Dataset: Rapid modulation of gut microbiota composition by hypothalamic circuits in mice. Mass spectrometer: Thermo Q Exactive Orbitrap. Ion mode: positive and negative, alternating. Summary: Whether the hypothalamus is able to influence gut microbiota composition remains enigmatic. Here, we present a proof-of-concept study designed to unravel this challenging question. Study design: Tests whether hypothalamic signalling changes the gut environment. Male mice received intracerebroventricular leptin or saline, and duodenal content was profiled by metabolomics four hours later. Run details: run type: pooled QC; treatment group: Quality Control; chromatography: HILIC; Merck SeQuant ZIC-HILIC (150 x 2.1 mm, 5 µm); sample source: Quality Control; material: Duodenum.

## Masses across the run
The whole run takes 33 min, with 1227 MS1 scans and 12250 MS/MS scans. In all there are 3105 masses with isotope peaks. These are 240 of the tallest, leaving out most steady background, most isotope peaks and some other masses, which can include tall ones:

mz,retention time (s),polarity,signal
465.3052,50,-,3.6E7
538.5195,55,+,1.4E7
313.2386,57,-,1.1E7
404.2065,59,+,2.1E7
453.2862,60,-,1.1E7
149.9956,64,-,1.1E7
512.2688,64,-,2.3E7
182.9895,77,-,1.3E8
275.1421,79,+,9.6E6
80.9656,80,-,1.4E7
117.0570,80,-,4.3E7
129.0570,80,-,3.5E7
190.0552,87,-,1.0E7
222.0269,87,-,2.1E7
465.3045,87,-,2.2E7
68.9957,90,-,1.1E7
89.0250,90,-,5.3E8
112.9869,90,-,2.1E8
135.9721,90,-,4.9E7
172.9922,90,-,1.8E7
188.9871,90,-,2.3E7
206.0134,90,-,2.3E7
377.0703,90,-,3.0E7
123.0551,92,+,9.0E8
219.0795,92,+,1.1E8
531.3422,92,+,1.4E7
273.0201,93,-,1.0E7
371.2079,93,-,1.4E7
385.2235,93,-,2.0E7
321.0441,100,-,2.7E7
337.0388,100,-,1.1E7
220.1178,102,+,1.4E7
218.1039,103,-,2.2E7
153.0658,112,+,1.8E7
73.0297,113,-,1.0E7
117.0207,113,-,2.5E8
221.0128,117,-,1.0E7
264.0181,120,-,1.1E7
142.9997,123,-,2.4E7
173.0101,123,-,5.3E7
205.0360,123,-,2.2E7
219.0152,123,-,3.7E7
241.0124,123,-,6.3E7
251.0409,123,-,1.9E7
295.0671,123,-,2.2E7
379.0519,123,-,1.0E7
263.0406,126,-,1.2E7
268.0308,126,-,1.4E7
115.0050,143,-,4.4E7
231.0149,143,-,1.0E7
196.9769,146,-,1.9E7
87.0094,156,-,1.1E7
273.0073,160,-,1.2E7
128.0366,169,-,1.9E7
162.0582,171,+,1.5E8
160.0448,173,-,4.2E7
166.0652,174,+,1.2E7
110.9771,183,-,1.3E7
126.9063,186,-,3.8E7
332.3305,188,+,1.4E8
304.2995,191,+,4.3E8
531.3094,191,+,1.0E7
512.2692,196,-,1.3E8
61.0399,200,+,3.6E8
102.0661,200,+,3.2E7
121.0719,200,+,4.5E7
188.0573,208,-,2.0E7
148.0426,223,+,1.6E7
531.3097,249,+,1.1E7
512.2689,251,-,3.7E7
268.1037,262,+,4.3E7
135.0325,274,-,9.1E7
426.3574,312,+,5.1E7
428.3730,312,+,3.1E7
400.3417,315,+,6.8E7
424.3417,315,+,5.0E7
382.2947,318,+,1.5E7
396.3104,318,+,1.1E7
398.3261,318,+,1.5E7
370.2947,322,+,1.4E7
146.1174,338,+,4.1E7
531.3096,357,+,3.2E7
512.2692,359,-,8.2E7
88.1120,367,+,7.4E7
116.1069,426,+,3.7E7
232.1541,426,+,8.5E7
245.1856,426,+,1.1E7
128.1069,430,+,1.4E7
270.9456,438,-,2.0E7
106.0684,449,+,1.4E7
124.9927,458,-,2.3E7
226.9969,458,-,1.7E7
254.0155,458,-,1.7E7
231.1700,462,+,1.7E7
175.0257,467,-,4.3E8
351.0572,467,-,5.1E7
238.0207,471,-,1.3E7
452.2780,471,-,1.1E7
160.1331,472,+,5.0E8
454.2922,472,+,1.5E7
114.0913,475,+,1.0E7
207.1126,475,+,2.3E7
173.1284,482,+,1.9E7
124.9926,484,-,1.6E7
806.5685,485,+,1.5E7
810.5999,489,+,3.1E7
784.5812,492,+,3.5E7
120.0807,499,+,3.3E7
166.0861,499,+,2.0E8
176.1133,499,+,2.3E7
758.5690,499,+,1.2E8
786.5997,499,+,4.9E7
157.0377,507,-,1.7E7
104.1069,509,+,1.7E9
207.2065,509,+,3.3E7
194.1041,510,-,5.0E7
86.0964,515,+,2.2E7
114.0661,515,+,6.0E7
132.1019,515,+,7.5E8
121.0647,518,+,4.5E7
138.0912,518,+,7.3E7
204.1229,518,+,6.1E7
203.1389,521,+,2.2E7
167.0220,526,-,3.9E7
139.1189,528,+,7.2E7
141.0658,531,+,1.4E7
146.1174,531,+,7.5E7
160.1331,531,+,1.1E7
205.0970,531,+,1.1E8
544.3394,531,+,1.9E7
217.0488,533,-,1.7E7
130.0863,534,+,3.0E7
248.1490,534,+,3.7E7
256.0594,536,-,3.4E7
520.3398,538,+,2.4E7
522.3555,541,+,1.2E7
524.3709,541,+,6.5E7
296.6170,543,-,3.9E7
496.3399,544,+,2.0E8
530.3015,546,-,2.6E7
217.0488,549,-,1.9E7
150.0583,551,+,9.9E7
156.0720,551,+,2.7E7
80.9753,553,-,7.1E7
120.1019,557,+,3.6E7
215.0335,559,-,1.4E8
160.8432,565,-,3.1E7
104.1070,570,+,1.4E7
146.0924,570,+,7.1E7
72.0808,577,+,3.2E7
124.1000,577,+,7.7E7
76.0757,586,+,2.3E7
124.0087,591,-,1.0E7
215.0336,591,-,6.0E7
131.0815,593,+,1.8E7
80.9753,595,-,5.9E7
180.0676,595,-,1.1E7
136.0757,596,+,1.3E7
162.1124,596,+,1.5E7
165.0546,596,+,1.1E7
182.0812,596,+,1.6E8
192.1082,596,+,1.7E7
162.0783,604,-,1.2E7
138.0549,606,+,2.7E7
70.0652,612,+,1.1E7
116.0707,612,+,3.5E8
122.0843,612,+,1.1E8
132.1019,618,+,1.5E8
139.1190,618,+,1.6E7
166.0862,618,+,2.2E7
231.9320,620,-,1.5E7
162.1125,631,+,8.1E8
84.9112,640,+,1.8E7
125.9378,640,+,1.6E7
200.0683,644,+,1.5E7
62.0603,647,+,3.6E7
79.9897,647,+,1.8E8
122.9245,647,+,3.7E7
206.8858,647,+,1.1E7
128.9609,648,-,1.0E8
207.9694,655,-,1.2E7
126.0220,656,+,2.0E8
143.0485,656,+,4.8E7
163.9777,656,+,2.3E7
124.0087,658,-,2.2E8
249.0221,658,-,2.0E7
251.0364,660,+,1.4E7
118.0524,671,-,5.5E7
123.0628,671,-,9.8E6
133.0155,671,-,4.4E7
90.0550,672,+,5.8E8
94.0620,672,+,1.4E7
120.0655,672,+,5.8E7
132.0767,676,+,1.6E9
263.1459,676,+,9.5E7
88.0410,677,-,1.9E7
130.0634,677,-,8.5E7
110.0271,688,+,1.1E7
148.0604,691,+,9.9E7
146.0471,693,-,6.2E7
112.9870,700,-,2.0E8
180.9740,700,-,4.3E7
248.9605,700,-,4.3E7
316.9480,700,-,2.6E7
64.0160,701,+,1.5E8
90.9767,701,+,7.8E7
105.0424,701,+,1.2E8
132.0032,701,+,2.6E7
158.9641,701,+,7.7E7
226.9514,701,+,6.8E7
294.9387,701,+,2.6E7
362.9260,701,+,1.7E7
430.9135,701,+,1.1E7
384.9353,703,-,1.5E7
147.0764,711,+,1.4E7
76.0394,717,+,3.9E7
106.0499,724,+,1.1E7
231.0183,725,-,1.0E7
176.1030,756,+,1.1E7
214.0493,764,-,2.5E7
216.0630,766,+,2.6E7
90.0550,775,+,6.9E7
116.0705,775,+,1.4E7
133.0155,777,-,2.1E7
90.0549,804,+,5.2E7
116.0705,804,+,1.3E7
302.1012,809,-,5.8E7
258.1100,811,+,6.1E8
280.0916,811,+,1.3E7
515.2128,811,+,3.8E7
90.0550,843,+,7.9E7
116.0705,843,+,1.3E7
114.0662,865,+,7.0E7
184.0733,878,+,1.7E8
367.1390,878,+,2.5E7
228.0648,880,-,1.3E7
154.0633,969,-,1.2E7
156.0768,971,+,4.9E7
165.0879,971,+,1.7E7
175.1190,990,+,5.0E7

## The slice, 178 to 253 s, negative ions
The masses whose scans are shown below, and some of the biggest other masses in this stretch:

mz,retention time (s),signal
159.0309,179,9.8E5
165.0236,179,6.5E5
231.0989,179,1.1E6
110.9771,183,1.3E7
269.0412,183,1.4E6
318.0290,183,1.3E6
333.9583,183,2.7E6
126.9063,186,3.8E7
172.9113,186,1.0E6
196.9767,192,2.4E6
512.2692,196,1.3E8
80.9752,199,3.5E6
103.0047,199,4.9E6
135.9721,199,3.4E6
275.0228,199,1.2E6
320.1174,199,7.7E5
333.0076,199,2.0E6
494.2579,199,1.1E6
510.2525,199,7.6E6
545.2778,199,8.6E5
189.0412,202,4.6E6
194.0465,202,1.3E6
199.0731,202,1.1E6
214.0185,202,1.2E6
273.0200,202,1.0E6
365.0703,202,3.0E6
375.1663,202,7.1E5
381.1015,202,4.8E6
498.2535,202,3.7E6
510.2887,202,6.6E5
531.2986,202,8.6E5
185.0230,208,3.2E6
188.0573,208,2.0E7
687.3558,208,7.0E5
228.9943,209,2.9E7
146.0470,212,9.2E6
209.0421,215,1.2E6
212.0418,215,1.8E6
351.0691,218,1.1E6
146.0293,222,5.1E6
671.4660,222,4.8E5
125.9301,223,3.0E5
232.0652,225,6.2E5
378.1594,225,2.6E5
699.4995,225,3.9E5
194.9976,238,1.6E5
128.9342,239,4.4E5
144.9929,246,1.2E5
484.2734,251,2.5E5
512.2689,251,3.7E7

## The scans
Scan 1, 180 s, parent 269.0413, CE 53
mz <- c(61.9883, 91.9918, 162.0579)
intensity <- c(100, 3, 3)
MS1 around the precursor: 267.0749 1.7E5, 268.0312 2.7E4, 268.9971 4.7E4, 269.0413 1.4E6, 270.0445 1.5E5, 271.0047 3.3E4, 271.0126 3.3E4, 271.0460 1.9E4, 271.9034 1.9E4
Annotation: Best ion formula, uncertain: C10H9N2O7-.

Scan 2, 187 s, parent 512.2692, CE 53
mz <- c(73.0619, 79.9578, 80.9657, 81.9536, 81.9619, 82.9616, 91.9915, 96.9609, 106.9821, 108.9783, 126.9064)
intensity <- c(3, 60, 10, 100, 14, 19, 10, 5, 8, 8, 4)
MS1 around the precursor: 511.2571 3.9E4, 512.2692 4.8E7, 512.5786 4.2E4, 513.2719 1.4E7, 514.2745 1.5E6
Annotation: C26H42NO7S-; most likely C26H43NO7S as [M-H]-. No structure assigned. Some main peaks are unassigned, so the spectrum may be mixed.

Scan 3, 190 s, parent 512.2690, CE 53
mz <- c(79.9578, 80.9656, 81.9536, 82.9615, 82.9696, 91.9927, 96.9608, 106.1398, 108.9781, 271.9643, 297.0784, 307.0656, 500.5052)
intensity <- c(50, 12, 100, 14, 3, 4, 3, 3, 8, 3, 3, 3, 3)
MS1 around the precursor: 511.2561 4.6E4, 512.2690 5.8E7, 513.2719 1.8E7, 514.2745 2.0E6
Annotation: C26H42NO7S-; most likely C26H43NO7S as [M-H]-. No structure assigned. Some main peaks are unassigned, so the spectrum may be mixed.

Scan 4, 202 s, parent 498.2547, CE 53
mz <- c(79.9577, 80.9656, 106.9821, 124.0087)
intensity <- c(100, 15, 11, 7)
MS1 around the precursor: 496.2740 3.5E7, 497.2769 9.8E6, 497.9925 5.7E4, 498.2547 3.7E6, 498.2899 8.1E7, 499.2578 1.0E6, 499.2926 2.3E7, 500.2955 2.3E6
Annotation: C25H40NO7S-; most likely C25H41NO7S as [M-H]-. No structure assigned. The spectrum may be mixed.
Peaks: 80.9656 = HO3S-
Possible structures for C25H41NO7S [M-H]- (probability): CC(CC(=O)NCCS(=O)(=O)O)C1CCC2C3C(=O)CC4CC(O)CCC4(C)C3CC(O)C12C (in silico) (0.12) | something else (0.88)

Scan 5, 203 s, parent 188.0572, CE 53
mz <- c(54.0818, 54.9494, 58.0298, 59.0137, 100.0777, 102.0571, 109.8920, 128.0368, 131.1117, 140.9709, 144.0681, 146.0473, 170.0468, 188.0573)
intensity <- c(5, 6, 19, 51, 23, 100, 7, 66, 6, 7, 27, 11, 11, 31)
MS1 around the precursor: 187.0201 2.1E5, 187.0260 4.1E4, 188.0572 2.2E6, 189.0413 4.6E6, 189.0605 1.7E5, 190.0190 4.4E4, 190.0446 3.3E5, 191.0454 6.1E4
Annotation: Losses from the precursor: CO2 to 144.0681, C2H4O2 to 128.0368, C3H2O3 to 102.0571, C5H7NO3 to 59.0137. Small ions: 146.0473 C6H4N5-, 59.0137 C2H3O2-, 58.0298 C2H4NO-. No formula scored well. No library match.

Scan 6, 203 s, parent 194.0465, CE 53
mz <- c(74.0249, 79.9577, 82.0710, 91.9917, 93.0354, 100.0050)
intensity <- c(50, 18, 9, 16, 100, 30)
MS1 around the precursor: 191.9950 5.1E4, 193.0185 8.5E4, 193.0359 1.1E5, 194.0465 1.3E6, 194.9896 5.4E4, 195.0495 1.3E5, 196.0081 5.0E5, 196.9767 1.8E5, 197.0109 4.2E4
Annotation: Ion formula C9H8NO4-; adduct and structure open.
Peaks: 74.0249 = C2H4NO2- (C7H4O2 lost) | 93.0354 = C6H5O- (C3H3NO3 lost) | 100.0050 = C3H2NO3- (C6H6O lost)

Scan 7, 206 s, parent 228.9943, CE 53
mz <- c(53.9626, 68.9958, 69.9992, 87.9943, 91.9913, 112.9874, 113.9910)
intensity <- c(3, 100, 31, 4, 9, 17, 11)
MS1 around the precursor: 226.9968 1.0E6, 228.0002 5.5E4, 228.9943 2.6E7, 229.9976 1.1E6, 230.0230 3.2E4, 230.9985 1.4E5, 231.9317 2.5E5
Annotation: Ion formula C4H3F6O4-; adduct and structure open. This scan alone may not settle the call.
Peaks: 68.9958 = CF3- (C3H3F3O4 lost)

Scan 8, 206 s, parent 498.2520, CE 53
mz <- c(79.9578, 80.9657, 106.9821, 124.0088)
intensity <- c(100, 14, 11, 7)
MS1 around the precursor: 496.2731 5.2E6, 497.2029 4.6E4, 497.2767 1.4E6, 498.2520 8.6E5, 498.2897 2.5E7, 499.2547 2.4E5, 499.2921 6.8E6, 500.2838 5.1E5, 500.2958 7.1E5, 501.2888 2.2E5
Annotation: C25H40NO7S-; most likely C25H41NO7S as [M-H]-. No structure assigned. The spectrum may be mixed.
Peaks: 80.9657 = HO3S-
Possible structures for C25H41NO7S [M-H]- (probability): CC(CC(=O)NCCS(=O)(=O)O)C1CCC2C3C(=O)CC4CC(O)CCC4(C)C3CC(O)C12C (in silico) (0.12) | something else (0.88)

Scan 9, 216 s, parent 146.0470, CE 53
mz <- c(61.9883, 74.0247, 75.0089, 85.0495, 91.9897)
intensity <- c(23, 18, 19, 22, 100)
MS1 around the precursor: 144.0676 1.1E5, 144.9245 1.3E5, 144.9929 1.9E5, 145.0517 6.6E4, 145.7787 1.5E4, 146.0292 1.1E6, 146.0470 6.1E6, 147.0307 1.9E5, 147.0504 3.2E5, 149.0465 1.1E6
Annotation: Small ions: 75.0089 C2H3O3-, 74.0247 C2H4NO2-. Often a marker: 74.0247 (glycinate); isomers are possible. No formula scored well. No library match.

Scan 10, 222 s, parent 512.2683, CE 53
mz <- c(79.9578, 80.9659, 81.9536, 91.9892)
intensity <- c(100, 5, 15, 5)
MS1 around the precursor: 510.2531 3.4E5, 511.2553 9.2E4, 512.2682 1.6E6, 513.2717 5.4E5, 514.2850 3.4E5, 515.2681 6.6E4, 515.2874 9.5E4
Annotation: C26H42NO7S-; most likely C26H43NO7S as [M-H]-. No structure assigned. This scan alone may not settle the call.
Peaks: 80.9659 = HO3S-
Possible structures for C26H43NO7S [M-H]- (probability): CC(C=CC(=O)NCCS(=O)(=O)O)C1CCC2C3C(O)C(O)C4CC(O)CCC4(C)C3CCC12C (0.12) | CC(CCC(=O)NCCS(=O)(=O)O)C1CCC2C3C(O)C=C4CC(O)CCC4(C)C3CC(O)C12C (in silico) (0.03) | something else (0.85)

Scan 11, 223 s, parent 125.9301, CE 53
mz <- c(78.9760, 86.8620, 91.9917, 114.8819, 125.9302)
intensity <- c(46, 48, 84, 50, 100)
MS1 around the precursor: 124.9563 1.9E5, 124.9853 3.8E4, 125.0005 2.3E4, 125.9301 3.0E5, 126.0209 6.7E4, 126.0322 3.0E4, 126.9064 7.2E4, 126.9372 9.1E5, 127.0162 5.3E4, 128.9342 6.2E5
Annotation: Likely inorganic or metal-containing ion.

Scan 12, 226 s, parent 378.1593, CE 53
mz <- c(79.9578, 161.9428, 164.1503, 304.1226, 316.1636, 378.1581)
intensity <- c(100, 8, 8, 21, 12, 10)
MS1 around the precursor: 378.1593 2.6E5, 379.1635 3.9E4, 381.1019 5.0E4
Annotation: Tentative formulas, best first: C16H28NO7S- 0.13. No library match.

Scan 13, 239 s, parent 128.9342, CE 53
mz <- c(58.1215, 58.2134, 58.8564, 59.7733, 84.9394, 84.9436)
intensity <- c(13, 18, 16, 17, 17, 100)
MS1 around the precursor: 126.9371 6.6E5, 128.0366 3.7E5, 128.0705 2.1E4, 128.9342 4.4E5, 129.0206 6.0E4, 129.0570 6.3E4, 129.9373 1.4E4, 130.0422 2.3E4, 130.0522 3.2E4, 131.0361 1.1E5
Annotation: Likely inorganic or metal-containing ion. This scan alone may not settle the call.

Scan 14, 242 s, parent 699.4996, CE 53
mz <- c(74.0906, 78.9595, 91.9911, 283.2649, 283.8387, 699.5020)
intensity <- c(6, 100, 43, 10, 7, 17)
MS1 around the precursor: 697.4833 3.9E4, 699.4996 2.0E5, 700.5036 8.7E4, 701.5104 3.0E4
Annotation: Tentative formulas, best first: C38H73N2O5P2- 0.20. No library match.

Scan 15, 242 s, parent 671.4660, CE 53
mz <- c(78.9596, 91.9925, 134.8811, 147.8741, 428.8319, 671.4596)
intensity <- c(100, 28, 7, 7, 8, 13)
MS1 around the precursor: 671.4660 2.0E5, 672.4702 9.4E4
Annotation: A weak lead: PA 34:2, C37H69O8P, [M-H]-.
Peaks: 78.9596 = O3P- | 671.4596 = C37H68O8P- (precursor)

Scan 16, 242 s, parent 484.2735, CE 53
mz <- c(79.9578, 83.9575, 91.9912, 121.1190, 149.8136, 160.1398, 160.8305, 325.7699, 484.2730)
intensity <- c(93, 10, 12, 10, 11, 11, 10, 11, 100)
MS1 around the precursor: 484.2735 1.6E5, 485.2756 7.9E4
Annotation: Tentatively CC(CC(=O)NCCS(=O)(=O)O)C1CCC2C3C(O)CC4CC(O)CCC4(C)C3CCC12C or a related isomer (C25H43NO6S, [M-H]-). This scan alone may not settle the call.
Possible structures for C25H43NO6S [M-H]- (probability): CC(CC(=O)NCCS(=O)(=O)O)C1CCC2C3C(O)CC4CC(O)CCC4(C)C3CCC12C (0.10) | CC12CCC(O)CC1CCC1C2CC(O)C2(C)C(CCCC(=O)NCCS(=O)(=O)O)CCC12 (0.04) | something else (0.86)

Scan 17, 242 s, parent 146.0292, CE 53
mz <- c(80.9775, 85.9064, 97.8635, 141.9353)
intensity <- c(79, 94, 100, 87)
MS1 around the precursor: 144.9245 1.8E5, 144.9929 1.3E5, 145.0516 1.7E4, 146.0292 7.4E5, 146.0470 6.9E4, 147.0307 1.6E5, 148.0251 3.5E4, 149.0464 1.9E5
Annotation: Likely inorganic or metal-containing ion.

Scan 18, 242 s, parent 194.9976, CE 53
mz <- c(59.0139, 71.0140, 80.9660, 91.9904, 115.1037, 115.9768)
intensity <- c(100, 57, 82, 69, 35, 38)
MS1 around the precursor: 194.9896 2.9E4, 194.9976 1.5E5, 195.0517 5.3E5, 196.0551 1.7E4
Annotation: C5H7O6S-; most likely C5H8O6S as [M-H]-. No structure assigned. The spectrum may be mixed.
Peaks: 59.0139 = C2H3O2- (C3H4O4S lost) | 71.0140 = C3H3O2- (C2H4O4S lost) | 80.9660 = HO3S- (C5H6O3 lost)

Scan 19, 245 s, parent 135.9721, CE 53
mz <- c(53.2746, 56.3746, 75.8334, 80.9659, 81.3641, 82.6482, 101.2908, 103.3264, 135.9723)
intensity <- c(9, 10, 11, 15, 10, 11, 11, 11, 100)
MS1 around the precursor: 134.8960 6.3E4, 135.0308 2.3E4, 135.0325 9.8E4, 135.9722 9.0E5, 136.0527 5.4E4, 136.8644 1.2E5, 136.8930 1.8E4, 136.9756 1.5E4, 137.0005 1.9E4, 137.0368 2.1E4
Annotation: Likely inorganic or metal-containing ion. This scan alone may not settle the call.

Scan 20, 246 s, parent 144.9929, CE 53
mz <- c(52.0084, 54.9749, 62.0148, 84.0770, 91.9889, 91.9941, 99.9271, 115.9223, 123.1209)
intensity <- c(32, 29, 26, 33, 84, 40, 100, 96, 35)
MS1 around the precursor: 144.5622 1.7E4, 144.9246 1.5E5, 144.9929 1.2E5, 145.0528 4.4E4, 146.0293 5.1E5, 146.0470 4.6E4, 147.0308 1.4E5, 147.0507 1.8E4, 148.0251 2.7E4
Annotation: Likely inorganic or metal-containing ion. This scan alone may not settle the call. The spectrum may be mixed.

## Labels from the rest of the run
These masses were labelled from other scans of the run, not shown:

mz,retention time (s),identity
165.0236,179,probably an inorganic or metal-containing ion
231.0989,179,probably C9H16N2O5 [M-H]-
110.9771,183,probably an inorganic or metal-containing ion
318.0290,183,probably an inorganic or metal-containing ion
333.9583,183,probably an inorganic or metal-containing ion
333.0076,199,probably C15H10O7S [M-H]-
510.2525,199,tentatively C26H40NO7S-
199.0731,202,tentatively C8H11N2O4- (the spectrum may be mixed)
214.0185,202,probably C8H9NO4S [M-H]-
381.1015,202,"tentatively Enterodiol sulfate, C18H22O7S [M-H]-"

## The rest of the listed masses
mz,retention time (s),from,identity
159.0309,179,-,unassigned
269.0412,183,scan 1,tentatively C10H9N2O7-
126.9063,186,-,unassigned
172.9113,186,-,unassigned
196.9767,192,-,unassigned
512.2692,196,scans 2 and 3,probably C26H43NO7S [M-H]- (the spectrum may be mixed)
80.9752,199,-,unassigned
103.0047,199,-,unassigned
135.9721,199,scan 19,probably an inorganic or metal-containing ion
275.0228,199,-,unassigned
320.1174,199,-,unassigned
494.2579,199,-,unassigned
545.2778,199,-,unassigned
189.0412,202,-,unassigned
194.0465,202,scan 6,C9H8NO4-
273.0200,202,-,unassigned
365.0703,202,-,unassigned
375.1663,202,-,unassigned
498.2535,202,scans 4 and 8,probably C25H41NO7S [M-H]- (the spectrum may be mixed)
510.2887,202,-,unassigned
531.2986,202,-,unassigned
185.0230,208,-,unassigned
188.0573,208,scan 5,unassigned
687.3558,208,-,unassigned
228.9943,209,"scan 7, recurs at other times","probably C4H3F6O4- (perhaps background, or a peak's tail)"
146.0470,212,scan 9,unassigned
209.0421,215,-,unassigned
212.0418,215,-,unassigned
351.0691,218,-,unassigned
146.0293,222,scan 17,probably an inorganic or metal-containing ion
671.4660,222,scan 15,"tentatively PA 34:2, C37H69O8P [M-H]-"
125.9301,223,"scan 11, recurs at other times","probably an inorganic or metal-containing ion (perhaps background, or a peak's tail)"
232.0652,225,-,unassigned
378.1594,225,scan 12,unassigned
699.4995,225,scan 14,unassigned
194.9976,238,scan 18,probably C5H8O6S [M-H]- (the spectrum may be mixed)
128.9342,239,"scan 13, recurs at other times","probably an inorganic or metal-containing ion (perhaps background, or a peak's tail)"
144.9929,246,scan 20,probably an inorganic or metal-containing ion
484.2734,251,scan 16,"tentatively CC(CC(=O)NCCS(=O)(=O)O)C1CCC2C3C(O)CC4CC(O)CCC4(C)C3CCC12C or an isomer, C25H43NO6S [M-H]-"
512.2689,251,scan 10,probably C26H43NO7S [M-H]-